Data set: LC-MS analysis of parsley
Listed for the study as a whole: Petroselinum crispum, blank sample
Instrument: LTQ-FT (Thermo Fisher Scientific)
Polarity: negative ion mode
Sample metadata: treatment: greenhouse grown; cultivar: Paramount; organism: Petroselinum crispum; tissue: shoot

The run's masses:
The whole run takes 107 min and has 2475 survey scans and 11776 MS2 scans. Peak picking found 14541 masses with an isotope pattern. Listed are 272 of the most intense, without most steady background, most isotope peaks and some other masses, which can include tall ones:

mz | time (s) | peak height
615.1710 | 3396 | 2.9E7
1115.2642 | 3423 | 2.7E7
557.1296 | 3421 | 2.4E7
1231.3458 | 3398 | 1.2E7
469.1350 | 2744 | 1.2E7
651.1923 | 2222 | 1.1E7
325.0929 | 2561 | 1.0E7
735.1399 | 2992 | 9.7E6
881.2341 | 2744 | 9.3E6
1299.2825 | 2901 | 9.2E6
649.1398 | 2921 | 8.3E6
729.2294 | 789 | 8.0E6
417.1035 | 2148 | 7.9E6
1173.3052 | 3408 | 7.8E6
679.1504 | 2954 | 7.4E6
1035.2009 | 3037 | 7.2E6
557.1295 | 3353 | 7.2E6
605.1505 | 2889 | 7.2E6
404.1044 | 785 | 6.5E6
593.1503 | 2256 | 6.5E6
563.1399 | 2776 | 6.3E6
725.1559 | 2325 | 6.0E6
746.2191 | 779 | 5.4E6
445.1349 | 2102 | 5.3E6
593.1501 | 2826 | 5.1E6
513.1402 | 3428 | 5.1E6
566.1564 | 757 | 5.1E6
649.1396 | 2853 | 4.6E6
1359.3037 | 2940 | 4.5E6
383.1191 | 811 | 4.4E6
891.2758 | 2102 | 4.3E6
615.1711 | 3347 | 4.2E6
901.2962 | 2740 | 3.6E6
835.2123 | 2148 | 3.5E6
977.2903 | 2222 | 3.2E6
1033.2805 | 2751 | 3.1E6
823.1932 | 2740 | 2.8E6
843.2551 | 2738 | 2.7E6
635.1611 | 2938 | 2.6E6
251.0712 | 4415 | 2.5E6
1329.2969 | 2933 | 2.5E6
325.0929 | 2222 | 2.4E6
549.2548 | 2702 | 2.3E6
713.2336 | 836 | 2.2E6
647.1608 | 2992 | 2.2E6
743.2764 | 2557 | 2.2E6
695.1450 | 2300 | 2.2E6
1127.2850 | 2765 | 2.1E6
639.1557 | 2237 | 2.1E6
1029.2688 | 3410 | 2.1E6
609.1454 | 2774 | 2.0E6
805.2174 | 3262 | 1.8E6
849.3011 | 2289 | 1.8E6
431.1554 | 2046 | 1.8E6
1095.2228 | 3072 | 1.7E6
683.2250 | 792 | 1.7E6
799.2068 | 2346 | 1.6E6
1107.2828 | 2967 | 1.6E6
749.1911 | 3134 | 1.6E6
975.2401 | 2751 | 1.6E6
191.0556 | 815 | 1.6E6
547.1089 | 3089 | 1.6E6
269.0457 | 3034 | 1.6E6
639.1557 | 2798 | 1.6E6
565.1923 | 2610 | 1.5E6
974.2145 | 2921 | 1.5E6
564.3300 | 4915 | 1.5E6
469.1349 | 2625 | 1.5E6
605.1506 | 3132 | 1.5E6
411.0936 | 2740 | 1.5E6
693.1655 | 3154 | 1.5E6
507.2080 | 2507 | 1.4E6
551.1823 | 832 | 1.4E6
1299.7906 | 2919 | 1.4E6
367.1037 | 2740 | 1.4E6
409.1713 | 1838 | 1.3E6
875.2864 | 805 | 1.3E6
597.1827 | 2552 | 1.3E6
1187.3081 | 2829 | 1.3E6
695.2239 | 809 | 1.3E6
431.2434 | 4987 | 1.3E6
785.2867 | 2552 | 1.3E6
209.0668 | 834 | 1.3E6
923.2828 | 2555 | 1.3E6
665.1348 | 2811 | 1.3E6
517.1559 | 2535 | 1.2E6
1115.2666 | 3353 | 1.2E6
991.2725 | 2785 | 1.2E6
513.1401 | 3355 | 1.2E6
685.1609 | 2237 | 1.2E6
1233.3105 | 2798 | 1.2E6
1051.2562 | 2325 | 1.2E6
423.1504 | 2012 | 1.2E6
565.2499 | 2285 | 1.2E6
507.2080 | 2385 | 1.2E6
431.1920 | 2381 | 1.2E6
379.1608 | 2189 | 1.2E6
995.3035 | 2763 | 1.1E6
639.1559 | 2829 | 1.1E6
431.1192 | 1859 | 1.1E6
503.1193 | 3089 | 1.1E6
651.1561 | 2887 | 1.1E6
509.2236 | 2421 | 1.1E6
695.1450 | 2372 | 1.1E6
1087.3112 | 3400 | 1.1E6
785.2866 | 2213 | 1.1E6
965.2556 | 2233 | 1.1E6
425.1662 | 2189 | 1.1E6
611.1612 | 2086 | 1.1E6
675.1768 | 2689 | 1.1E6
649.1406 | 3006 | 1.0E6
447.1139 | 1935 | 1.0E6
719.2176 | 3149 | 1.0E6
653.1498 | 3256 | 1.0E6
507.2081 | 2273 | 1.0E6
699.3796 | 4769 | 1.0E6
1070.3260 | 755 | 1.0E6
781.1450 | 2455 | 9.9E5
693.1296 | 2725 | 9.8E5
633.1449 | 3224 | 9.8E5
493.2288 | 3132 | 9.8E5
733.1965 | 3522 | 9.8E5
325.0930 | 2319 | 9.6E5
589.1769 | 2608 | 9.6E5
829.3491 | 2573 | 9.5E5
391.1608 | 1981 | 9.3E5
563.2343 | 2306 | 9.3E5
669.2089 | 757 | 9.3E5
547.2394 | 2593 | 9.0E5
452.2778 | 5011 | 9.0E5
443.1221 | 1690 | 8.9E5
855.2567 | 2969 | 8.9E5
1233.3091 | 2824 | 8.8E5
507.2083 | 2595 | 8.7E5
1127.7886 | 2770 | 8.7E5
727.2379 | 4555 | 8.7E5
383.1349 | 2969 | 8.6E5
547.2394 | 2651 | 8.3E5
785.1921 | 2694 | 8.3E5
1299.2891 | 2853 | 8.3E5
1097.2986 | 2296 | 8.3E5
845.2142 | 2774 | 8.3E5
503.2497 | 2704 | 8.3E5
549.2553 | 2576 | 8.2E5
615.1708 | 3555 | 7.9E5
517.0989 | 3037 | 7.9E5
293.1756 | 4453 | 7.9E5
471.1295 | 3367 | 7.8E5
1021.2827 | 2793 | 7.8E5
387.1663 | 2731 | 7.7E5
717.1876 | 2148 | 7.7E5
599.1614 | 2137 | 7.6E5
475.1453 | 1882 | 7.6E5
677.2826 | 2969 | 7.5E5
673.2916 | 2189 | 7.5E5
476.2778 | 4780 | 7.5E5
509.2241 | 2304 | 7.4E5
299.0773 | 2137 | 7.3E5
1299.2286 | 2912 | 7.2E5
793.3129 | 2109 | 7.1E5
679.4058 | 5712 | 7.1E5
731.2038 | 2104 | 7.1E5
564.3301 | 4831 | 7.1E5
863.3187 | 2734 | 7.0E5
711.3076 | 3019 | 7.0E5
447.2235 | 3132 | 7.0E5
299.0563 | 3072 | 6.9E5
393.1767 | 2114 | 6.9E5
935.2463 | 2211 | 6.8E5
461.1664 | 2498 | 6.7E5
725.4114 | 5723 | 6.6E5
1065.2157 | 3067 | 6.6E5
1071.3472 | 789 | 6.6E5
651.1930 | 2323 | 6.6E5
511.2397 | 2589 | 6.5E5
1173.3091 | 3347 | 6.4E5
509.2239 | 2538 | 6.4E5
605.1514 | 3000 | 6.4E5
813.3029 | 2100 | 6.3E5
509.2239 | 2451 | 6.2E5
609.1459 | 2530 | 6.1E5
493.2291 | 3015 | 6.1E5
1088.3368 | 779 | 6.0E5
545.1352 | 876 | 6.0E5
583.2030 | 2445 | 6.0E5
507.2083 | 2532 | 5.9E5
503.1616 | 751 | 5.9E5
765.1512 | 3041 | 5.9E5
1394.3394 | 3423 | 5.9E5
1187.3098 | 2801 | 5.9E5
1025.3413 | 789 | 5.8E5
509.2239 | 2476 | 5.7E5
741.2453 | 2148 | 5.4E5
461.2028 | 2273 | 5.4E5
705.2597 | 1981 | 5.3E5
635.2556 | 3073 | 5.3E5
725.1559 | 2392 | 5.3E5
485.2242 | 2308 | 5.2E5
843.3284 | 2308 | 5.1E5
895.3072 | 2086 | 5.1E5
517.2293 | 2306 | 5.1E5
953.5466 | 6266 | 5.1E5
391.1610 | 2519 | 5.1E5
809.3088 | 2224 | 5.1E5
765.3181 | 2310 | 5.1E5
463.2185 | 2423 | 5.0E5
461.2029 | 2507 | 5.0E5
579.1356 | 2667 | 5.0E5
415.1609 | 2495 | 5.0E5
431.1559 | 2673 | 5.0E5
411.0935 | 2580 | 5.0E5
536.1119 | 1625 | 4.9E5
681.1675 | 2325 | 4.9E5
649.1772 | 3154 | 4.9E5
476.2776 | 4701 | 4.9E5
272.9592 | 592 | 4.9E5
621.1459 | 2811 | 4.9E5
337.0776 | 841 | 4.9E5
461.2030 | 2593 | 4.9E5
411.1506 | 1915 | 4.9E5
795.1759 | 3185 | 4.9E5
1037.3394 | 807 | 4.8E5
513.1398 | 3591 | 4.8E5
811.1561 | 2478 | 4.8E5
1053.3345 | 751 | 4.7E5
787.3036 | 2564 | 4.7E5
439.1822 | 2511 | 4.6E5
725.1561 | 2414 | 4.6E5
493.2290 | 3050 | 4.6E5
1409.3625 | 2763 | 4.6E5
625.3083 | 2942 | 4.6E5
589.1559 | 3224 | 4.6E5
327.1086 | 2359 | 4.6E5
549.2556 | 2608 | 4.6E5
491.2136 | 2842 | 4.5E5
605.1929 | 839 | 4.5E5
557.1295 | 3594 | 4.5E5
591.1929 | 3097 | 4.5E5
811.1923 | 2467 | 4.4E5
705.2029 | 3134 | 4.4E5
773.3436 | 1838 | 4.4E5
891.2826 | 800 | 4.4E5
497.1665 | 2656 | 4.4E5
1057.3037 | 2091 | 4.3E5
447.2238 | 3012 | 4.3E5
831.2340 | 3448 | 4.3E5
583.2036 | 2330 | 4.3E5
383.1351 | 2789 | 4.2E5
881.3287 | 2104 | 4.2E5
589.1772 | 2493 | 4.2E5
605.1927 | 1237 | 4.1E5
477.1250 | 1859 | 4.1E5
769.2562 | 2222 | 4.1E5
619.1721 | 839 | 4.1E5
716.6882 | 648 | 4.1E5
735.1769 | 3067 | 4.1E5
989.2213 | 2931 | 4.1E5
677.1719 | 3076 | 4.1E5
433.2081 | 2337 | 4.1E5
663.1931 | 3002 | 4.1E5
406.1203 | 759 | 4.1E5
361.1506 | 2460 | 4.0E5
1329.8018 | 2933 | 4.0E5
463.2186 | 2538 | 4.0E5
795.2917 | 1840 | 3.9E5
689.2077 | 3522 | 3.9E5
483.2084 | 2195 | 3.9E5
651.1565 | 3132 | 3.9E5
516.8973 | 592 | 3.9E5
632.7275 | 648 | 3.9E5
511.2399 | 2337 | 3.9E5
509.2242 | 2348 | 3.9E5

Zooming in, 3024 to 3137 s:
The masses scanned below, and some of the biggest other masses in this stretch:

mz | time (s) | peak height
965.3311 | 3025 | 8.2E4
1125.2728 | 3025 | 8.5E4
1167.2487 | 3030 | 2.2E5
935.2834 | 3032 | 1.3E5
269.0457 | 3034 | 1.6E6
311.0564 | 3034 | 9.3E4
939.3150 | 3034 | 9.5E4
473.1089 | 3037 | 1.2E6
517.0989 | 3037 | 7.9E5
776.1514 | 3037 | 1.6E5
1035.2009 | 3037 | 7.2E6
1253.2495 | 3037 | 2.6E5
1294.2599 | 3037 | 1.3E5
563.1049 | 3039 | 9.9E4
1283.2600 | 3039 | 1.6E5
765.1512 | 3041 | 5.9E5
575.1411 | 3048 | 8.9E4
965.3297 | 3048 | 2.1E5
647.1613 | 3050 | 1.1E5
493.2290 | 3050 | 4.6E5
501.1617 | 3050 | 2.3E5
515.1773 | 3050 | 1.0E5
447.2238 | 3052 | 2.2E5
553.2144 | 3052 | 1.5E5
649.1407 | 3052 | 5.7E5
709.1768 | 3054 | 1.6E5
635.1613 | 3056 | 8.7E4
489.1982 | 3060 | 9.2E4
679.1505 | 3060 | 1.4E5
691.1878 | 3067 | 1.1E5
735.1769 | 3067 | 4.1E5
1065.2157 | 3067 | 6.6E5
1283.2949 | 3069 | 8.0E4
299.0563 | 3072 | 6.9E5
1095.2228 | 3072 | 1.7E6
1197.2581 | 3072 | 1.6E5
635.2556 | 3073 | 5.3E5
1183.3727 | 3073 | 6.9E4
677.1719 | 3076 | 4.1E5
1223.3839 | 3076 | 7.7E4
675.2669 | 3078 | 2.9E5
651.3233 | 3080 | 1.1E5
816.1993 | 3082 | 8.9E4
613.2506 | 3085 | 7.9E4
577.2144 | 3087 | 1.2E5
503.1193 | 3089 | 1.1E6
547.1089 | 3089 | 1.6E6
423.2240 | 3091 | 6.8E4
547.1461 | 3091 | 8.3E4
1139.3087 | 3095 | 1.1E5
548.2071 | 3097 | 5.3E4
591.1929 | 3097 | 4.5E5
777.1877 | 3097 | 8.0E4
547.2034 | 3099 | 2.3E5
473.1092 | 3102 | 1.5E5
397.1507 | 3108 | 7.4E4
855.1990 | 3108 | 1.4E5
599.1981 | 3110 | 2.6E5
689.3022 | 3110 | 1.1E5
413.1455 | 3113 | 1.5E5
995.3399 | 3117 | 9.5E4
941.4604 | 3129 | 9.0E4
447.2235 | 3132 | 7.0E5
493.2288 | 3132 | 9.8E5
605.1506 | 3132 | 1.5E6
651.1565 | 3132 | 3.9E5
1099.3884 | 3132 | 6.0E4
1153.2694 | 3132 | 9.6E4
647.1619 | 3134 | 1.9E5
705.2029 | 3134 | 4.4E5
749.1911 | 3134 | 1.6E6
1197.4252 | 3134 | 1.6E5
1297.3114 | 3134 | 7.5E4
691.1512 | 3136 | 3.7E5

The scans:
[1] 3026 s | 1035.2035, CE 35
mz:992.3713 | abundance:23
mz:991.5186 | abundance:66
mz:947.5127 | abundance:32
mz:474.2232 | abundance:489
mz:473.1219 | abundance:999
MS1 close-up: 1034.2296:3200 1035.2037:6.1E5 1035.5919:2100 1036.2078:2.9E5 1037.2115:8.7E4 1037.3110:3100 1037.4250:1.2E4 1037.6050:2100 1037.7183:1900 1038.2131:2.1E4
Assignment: Tentative composition C48H43O26-. This scan alone may not settle the call.

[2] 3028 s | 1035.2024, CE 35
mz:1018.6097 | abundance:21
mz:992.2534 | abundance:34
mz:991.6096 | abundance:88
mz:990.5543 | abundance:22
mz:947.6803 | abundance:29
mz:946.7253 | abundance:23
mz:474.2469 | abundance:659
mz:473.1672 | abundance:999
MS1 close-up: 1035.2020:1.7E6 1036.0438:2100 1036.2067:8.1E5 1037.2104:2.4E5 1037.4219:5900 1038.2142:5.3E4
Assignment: Tentative composition C48H43O26-. This scan alone may not settle the call.
Peak assignments:
  473.1672 = C21H29O12-

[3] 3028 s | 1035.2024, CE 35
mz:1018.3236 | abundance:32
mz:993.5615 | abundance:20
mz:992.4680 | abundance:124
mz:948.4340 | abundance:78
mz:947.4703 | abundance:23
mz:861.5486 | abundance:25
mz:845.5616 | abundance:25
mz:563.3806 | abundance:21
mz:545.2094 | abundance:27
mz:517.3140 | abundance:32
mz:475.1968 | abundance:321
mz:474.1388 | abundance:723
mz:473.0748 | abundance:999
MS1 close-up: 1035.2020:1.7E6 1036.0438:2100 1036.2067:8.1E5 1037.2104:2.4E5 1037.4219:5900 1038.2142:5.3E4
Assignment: Tentative composition C48H43O26-. This scan alone may not settle the call.
Peak assignments:
  475.1968 = C25H31O9-
  474.1388 = C20H26O13-•
  473.0748 = C22H17O12-

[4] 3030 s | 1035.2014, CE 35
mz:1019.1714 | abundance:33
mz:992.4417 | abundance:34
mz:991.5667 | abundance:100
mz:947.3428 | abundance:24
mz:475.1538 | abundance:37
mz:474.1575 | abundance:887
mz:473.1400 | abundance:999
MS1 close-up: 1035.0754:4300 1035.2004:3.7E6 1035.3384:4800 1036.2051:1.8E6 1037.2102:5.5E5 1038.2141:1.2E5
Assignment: Tentative composition C48H43O26-. This scan alone may not settle the call.
Peak assignments:
  473.1400 = C31H21O5-

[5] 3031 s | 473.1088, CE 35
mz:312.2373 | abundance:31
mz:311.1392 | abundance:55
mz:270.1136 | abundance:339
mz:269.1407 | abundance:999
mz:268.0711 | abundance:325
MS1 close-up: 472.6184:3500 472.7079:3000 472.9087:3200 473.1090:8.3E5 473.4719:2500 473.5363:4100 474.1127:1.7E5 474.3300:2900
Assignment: Tentative composition C23H21O11-. Possibly formed in the source. Some main peaks are unassigned, so the spectrum may be mixed.

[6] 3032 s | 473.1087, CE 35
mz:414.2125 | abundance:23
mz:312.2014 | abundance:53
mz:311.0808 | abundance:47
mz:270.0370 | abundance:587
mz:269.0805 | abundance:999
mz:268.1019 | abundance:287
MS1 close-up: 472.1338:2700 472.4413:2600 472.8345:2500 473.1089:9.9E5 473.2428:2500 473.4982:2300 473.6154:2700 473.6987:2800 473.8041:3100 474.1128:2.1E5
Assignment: Tentative composition C23H21O11-. Possibly formed in the source.

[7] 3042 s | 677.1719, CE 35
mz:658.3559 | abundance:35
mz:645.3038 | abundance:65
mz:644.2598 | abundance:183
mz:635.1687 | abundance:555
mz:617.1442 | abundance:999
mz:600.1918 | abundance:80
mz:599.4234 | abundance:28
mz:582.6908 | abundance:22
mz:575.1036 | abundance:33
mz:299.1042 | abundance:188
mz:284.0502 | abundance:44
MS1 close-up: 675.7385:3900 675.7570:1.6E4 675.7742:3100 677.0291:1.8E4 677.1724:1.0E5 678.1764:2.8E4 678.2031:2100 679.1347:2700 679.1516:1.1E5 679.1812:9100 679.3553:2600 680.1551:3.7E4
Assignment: Tentative composition C31H33O17-. Some main peaks are unassigned, so the spectrum may be mixed.

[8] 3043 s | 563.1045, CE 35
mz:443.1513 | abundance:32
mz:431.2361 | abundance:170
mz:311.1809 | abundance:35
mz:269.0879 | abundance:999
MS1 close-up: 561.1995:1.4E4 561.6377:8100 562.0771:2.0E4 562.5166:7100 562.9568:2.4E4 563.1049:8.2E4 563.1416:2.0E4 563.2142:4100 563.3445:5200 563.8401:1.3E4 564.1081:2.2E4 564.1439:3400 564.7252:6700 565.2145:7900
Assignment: Candidate ion formulas, none certain: C17H29N2O15P2-, score 0.24.

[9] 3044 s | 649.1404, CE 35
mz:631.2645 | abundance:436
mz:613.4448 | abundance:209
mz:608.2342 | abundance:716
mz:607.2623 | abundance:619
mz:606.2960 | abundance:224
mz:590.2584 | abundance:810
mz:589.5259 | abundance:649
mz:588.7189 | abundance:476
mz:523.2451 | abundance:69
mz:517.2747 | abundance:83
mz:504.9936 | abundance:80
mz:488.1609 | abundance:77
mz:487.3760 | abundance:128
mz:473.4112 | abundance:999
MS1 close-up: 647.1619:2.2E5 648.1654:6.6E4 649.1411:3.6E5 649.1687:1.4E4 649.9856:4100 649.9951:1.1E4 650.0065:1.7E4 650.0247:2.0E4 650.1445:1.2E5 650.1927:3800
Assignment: Tentative composition C29H29O17-. Some main peaks are unassigned, so the spectrum may be mixed.

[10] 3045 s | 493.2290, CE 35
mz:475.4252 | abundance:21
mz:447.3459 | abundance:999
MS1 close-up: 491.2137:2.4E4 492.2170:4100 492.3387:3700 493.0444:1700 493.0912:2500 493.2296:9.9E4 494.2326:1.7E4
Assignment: Tentative composition C22H37O12-. Another ion of the same compound would help confirm this. Some main peaks are unassigned, so the spectrum may be mixed.

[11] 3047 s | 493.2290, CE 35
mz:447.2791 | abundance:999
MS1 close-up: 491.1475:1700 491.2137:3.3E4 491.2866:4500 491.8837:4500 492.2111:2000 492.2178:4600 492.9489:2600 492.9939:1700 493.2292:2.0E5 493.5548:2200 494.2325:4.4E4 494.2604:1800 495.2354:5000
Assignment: Tentative composition C22H37O12-. Another ion of the same compound would help confirm this. Some main peaks are unassigned, so the spectrum may be mixed.

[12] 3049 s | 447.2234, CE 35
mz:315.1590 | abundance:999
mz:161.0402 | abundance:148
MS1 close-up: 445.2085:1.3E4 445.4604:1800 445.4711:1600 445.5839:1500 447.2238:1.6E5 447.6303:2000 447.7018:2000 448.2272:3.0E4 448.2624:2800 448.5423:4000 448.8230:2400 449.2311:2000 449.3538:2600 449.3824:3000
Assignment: Tentative composition C21H35O10-.
Peak assignments:
  315.1590 = C19H23O4-

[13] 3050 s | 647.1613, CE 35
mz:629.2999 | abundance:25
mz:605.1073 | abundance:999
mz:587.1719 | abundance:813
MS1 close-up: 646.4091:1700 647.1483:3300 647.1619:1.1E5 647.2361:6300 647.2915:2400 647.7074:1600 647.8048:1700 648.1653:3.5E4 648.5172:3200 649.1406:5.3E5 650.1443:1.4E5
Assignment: Tentative composition C30H31O16-. This scan alone may not settle the call. Some main peaks are unassigned, so the spectrum may be mixed.

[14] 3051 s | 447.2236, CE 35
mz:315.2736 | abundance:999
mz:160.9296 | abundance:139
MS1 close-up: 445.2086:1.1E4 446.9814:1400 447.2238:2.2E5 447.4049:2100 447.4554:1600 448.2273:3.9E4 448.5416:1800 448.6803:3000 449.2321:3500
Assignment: Tentative composition C21H35O10-. This scan alone may not settle the call. Some main peaks are unassigned, so the spectrum may be mixed.

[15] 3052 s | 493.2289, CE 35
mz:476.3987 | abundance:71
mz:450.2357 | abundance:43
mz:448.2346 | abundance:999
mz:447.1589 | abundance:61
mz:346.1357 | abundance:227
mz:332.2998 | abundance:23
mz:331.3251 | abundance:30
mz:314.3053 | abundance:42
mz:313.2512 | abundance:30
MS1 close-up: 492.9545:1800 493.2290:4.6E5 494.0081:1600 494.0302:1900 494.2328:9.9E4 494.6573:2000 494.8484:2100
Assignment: Tentative composition C22H37O12-. Another ion of the same compound would help confirm this.

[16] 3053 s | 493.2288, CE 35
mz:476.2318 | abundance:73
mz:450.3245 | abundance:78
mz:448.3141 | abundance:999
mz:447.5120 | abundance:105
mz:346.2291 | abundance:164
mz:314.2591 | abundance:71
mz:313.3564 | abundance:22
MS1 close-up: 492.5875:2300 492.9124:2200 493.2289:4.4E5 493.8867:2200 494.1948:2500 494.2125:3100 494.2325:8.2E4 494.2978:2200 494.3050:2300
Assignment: Tentative composition C22H37O12-. Another ion of the same compound would help confirm this. Some main peaks are unassigned, so the spectrum may be mixed.

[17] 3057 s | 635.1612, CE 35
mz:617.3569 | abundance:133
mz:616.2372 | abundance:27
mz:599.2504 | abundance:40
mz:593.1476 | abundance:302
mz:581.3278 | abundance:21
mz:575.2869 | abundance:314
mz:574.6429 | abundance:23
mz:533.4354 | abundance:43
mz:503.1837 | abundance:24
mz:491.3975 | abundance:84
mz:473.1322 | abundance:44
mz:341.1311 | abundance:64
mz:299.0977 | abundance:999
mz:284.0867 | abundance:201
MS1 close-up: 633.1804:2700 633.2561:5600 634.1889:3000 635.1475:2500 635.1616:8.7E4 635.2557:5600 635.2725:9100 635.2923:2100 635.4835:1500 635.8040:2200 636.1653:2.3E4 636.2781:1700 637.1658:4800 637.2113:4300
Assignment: Tentative composition C29H31O16-.
Peak assignments:
  473.1322 = C20H25O13-
  299.0977 = C10H19O10-

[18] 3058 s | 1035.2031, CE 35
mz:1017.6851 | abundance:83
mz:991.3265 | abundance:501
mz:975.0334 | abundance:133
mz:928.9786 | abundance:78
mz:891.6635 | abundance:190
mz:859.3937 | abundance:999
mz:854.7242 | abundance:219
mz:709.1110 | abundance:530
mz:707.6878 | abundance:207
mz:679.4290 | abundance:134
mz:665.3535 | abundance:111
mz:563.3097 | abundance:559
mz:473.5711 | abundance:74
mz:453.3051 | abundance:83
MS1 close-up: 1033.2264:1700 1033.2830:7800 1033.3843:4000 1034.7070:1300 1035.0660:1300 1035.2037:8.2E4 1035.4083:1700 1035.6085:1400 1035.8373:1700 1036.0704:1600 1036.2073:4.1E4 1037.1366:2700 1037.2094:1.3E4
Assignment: Tentative composition C48H43O26-. Some main peaks are unassigned, so the spectrum may be mixed.

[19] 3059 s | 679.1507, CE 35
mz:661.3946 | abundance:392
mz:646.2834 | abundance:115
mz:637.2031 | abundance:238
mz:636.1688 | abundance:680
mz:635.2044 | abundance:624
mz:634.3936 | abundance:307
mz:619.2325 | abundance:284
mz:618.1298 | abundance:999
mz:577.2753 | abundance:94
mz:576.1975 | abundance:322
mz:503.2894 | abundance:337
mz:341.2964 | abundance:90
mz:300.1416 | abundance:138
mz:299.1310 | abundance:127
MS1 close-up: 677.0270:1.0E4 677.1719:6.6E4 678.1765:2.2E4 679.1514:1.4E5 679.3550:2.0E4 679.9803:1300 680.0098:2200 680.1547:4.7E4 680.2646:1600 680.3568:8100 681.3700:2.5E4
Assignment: Tentative composition C30H31O18-. Some main peaks are unassigned, so the spectrum may be mixed.

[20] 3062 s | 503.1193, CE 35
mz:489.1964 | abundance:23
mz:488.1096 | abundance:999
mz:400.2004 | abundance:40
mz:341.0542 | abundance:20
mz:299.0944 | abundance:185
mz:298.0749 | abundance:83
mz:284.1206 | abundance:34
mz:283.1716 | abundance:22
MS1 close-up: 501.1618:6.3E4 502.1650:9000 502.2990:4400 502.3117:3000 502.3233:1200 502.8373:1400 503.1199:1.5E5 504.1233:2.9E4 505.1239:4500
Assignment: Tentative composition C24H23O12-. This scan alone may not settle the call. Some main peaks are unassigned, so the spectrum may be mixed.

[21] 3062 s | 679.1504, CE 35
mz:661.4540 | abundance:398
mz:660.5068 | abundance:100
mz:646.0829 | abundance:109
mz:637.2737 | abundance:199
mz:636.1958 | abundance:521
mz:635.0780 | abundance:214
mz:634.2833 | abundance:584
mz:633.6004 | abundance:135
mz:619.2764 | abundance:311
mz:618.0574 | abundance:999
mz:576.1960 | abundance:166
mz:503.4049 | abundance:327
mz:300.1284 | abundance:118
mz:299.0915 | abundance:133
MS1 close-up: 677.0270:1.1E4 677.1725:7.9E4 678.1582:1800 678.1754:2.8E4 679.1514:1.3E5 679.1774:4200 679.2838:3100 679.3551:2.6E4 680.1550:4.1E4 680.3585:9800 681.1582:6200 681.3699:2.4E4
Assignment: Tentative composition C30H31O18-. This scan alone may not settle the call. Some main peaks are unassigned, so the spectrum may be mixed.

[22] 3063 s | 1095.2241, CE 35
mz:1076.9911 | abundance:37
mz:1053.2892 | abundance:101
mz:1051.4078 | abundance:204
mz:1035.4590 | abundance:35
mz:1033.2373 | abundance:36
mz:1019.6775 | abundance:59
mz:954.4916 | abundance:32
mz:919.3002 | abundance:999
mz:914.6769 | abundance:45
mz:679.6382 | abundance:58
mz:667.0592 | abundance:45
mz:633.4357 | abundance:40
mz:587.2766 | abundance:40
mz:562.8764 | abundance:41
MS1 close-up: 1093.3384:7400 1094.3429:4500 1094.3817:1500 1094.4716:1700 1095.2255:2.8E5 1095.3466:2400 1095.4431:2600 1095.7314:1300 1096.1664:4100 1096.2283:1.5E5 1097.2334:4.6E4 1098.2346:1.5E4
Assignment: Tentative composition C50H47O28-. Another ion of the same compound would help confirm this. Some main peaks are unassigned, so the spectrum may be mixed.

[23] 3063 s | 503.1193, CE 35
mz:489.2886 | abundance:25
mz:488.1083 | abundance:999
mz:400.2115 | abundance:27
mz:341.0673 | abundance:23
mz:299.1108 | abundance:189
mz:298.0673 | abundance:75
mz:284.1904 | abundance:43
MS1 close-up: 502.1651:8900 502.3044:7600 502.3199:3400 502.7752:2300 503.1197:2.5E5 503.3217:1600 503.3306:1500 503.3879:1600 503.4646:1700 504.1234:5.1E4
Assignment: Tentative composition C24H23O12-. This scan alone may not settle the call. Some main peaks are unassigned, so the spectrum may be mixed.

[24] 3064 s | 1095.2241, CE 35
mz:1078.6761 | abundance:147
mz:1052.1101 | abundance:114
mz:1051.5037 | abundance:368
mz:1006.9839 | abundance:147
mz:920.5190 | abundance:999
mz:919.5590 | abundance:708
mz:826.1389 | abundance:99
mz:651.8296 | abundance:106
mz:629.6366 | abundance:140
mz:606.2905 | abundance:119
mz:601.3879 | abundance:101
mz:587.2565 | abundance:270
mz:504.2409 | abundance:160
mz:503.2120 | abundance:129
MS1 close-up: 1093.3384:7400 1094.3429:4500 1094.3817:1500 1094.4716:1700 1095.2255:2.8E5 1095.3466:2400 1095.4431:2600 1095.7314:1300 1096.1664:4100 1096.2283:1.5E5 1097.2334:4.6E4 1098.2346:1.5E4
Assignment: Tentative composition C50H47O28-. Another ion of the same compound would help confirm this. Some main peaks are unassigned, so the spectrum may be mixed.

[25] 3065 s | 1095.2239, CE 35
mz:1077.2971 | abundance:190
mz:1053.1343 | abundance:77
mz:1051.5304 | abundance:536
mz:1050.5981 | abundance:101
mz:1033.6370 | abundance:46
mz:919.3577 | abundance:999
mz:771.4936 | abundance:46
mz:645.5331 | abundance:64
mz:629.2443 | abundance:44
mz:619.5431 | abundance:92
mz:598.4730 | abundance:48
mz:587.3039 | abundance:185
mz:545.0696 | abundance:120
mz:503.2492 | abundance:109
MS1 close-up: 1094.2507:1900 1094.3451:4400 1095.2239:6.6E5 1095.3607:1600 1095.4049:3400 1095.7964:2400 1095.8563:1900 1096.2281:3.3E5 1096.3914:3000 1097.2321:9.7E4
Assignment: Tentative composition C50H47O28-. Some main peaks are unassigned, so the spectrum may be mixed.

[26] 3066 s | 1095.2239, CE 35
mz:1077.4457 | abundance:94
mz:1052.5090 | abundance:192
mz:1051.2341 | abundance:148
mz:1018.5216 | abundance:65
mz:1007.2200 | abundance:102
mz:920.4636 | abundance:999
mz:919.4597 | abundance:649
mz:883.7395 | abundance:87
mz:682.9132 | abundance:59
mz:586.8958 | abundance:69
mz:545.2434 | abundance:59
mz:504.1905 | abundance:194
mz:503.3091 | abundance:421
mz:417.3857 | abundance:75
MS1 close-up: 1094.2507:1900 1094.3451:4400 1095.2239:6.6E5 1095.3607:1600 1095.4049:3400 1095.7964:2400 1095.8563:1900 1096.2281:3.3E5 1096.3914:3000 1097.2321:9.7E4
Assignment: Tentative composition C50H47O28-. Another ion of the same compound would help confirm this. Some main peaks are unassigned, so the spectrum may be mixed.

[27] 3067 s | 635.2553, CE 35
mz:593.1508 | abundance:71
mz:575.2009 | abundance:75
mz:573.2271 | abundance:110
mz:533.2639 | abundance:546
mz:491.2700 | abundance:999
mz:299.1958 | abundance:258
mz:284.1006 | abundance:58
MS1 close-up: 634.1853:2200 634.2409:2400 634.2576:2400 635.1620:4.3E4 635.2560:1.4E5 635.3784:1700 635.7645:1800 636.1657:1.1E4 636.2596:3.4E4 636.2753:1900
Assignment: Candidate ion formulas, none certain: C36H38F3N2O3S-, score 0.40.

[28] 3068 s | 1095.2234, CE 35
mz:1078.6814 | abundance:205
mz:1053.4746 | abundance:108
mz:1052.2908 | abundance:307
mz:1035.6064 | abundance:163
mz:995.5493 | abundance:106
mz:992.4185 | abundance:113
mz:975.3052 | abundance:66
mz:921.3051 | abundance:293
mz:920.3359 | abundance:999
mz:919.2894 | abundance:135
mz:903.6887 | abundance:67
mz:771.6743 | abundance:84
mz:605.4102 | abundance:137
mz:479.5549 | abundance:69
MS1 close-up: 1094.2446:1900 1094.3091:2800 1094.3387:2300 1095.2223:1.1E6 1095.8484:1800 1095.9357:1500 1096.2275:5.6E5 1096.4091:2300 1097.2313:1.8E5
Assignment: Tentative composition C50H47O28-. Another ion of the same compound would help confirm this. Some main peaks are unassigned, so the spectrum may be mixed.

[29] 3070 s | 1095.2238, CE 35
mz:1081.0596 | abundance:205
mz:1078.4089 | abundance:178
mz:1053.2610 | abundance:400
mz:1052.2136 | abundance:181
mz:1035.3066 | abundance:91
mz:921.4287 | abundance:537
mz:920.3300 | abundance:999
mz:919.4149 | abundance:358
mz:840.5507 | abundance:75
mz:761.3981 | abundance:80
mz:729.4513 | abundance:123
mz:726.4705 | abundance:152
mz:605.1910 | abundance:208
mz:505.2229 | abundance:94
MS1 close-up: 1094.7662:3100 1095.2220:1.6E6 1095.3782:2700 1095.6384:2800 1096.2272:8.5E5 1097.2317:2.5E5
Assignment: Tentative composition C50H47O28-. Another ion of the same compound would help confirm this. Some main peaks are unassigned, so the spectrum may be mixed.

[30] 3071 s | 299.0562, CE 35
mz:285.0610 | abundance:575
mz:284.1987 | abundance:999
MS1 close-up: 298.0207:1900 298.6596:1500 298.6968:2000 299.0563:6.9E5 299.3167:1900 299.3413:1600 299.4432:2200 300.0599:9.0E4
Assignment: Tentative composition C16H11O6-. This scan alone may not settle the call. Some main peaks are unassigned, so the spectrum may be mixed.

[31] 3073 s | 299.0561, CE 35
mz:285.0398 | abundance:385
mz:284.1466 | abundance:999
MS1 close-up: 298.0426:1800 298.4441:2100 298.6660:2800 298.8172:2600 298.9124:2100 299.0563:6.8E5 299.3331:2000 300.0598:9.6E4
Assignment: Composition C16H11O6-; not identified further. Some main peaks are unassigned, so the spectrum may be mixed.

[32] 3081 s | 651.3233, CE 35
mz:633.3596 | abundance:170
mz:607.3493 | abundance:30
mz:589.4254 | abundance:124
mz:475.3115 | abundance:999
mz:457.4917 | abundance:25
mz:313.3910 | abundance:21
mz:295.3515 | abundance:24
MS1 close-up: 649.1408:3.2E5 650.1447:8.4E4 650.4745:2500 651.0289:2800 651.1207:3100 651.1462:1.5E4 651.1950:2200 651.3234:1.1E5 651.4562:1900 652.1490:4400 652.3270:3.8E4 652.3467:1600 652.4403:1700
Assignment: Candidate ion formulas, none certain: C38H46F3N2O2S-, score 0.17.

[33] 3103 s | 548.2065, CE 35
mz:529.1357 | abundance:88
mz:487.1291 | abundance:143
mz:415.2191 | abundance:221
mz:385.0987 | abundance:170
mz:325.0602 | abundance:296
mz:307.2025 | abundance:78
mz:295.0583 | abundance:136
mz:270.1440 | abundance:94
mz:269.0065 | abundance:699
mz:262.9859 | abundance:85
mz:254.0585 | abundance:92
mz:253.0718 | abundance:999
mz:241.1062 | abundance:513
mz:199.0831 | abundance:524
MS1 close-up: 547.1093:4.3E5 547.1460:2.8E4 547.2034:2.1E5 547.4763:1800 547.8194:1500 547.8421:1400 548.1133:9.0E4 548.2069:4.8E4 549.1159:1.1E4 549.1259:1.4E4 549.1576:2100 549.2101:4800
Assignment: Candidate ion formulas, none certain: C26H34N3O8S-, score 0.31. The spectrum may be mixed.

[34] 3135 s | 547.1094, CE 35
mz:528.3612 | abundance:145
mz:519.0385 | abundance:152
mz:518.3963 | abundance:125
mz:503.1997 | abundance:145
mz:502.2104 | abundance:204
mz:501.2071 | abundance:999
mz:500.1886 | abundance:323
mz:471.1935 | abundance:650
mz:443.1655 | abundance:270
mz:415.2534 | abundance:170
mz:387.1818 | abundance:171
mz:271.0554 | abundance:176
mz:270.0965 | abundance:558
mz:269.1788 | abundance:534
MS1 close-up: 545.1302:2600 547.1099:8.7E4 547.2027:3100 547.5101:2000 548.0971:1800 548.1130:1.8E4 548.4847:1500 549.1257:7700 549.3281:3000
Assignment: Tentative composition C25H23O14-. Some main peaks are unassigned, so the spectrum may be mixed.

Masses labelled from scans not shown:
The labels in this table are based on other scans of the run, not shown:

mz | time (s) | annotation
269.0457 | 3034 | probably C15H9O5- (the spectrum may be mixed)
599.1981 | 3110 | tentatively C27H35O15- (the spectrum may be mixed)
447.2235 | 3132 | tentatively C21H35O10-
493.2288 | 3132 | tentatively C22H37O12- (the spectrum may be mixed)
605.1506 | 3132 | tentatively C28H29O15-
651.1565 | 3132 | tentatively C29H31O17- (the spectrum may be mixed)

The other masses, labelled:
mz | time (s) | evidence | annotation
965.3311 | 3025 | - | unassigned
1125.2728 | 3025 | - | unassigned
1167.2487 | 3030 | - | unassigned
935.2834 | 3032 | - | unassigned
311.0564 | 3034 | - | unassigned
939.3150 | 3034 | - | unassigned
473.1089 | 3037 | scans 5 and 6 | tentatively C23H21O11- (the spectrum may be mixed)
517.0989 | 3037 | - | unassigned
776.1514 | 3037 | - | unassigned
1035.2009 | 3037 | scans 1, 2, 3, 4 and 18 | tentatively C48H43O26-
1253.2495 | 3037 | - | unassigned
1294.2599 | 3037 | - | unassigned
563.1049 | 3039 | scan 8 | unassigned
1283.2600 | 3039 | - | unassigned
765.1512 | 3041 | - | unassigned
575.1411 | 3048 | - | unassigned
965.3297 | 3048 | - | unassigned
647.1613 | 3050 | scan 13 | tentatively C30H31O16- (the spectrum may be mixed)
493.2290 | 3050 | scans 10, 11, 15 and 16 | tentatively C22H37O12- (the spectrum may be mixed)
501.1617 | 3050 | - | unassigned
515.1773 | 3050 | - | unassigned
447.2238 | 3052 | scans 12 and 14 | tentatively C21H35O10-
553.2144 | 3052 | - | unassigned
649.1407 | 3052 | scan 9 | tentatively C29H29O17- (the spectrum may be mixed)
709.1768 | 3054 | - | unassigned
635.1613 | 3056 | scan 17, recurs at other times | tentatively C29H31O16- (perhaps background, or a peak's tail)
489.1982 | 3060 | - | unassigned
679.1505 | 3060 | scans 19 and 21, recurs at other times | tentatively C30H31O18- (the spectrum may be mixed) (perhaps background, or a peak's tail)
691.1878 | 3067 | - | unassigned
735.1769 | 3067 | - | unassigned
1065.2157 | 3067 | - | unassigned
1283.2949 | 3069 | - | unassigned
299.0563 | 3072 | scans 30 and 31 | tentatively C16H11O6- (the spectrum may be mixed)
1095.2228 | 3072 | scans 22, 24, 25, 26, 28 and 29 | tentatively C50H47O28- (the spectrum may be mixed)
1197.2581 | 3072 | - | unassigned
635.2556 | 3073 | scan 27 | unassigned
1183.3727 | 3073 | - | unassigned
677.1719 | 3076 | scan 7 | tentatively C31H33O17- (the spectrum may be mixed)
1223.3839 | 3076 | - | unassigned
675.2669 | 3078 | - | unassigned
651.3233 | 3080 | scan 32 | unassigned
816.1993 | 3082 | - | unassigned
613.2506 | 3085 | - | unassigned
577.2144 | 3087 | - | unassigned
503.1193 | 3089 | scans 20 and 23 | tentatively C24H23O12- (the spectrum may be mixed)
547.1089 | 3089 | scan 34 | tentatively C25H23O14- (the spectrum may be mixed)
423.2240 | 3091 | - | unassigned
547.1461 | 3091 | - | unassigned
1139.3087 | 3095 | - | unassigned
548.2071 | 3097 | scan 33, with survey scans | probably an isotope peak of 547.2034
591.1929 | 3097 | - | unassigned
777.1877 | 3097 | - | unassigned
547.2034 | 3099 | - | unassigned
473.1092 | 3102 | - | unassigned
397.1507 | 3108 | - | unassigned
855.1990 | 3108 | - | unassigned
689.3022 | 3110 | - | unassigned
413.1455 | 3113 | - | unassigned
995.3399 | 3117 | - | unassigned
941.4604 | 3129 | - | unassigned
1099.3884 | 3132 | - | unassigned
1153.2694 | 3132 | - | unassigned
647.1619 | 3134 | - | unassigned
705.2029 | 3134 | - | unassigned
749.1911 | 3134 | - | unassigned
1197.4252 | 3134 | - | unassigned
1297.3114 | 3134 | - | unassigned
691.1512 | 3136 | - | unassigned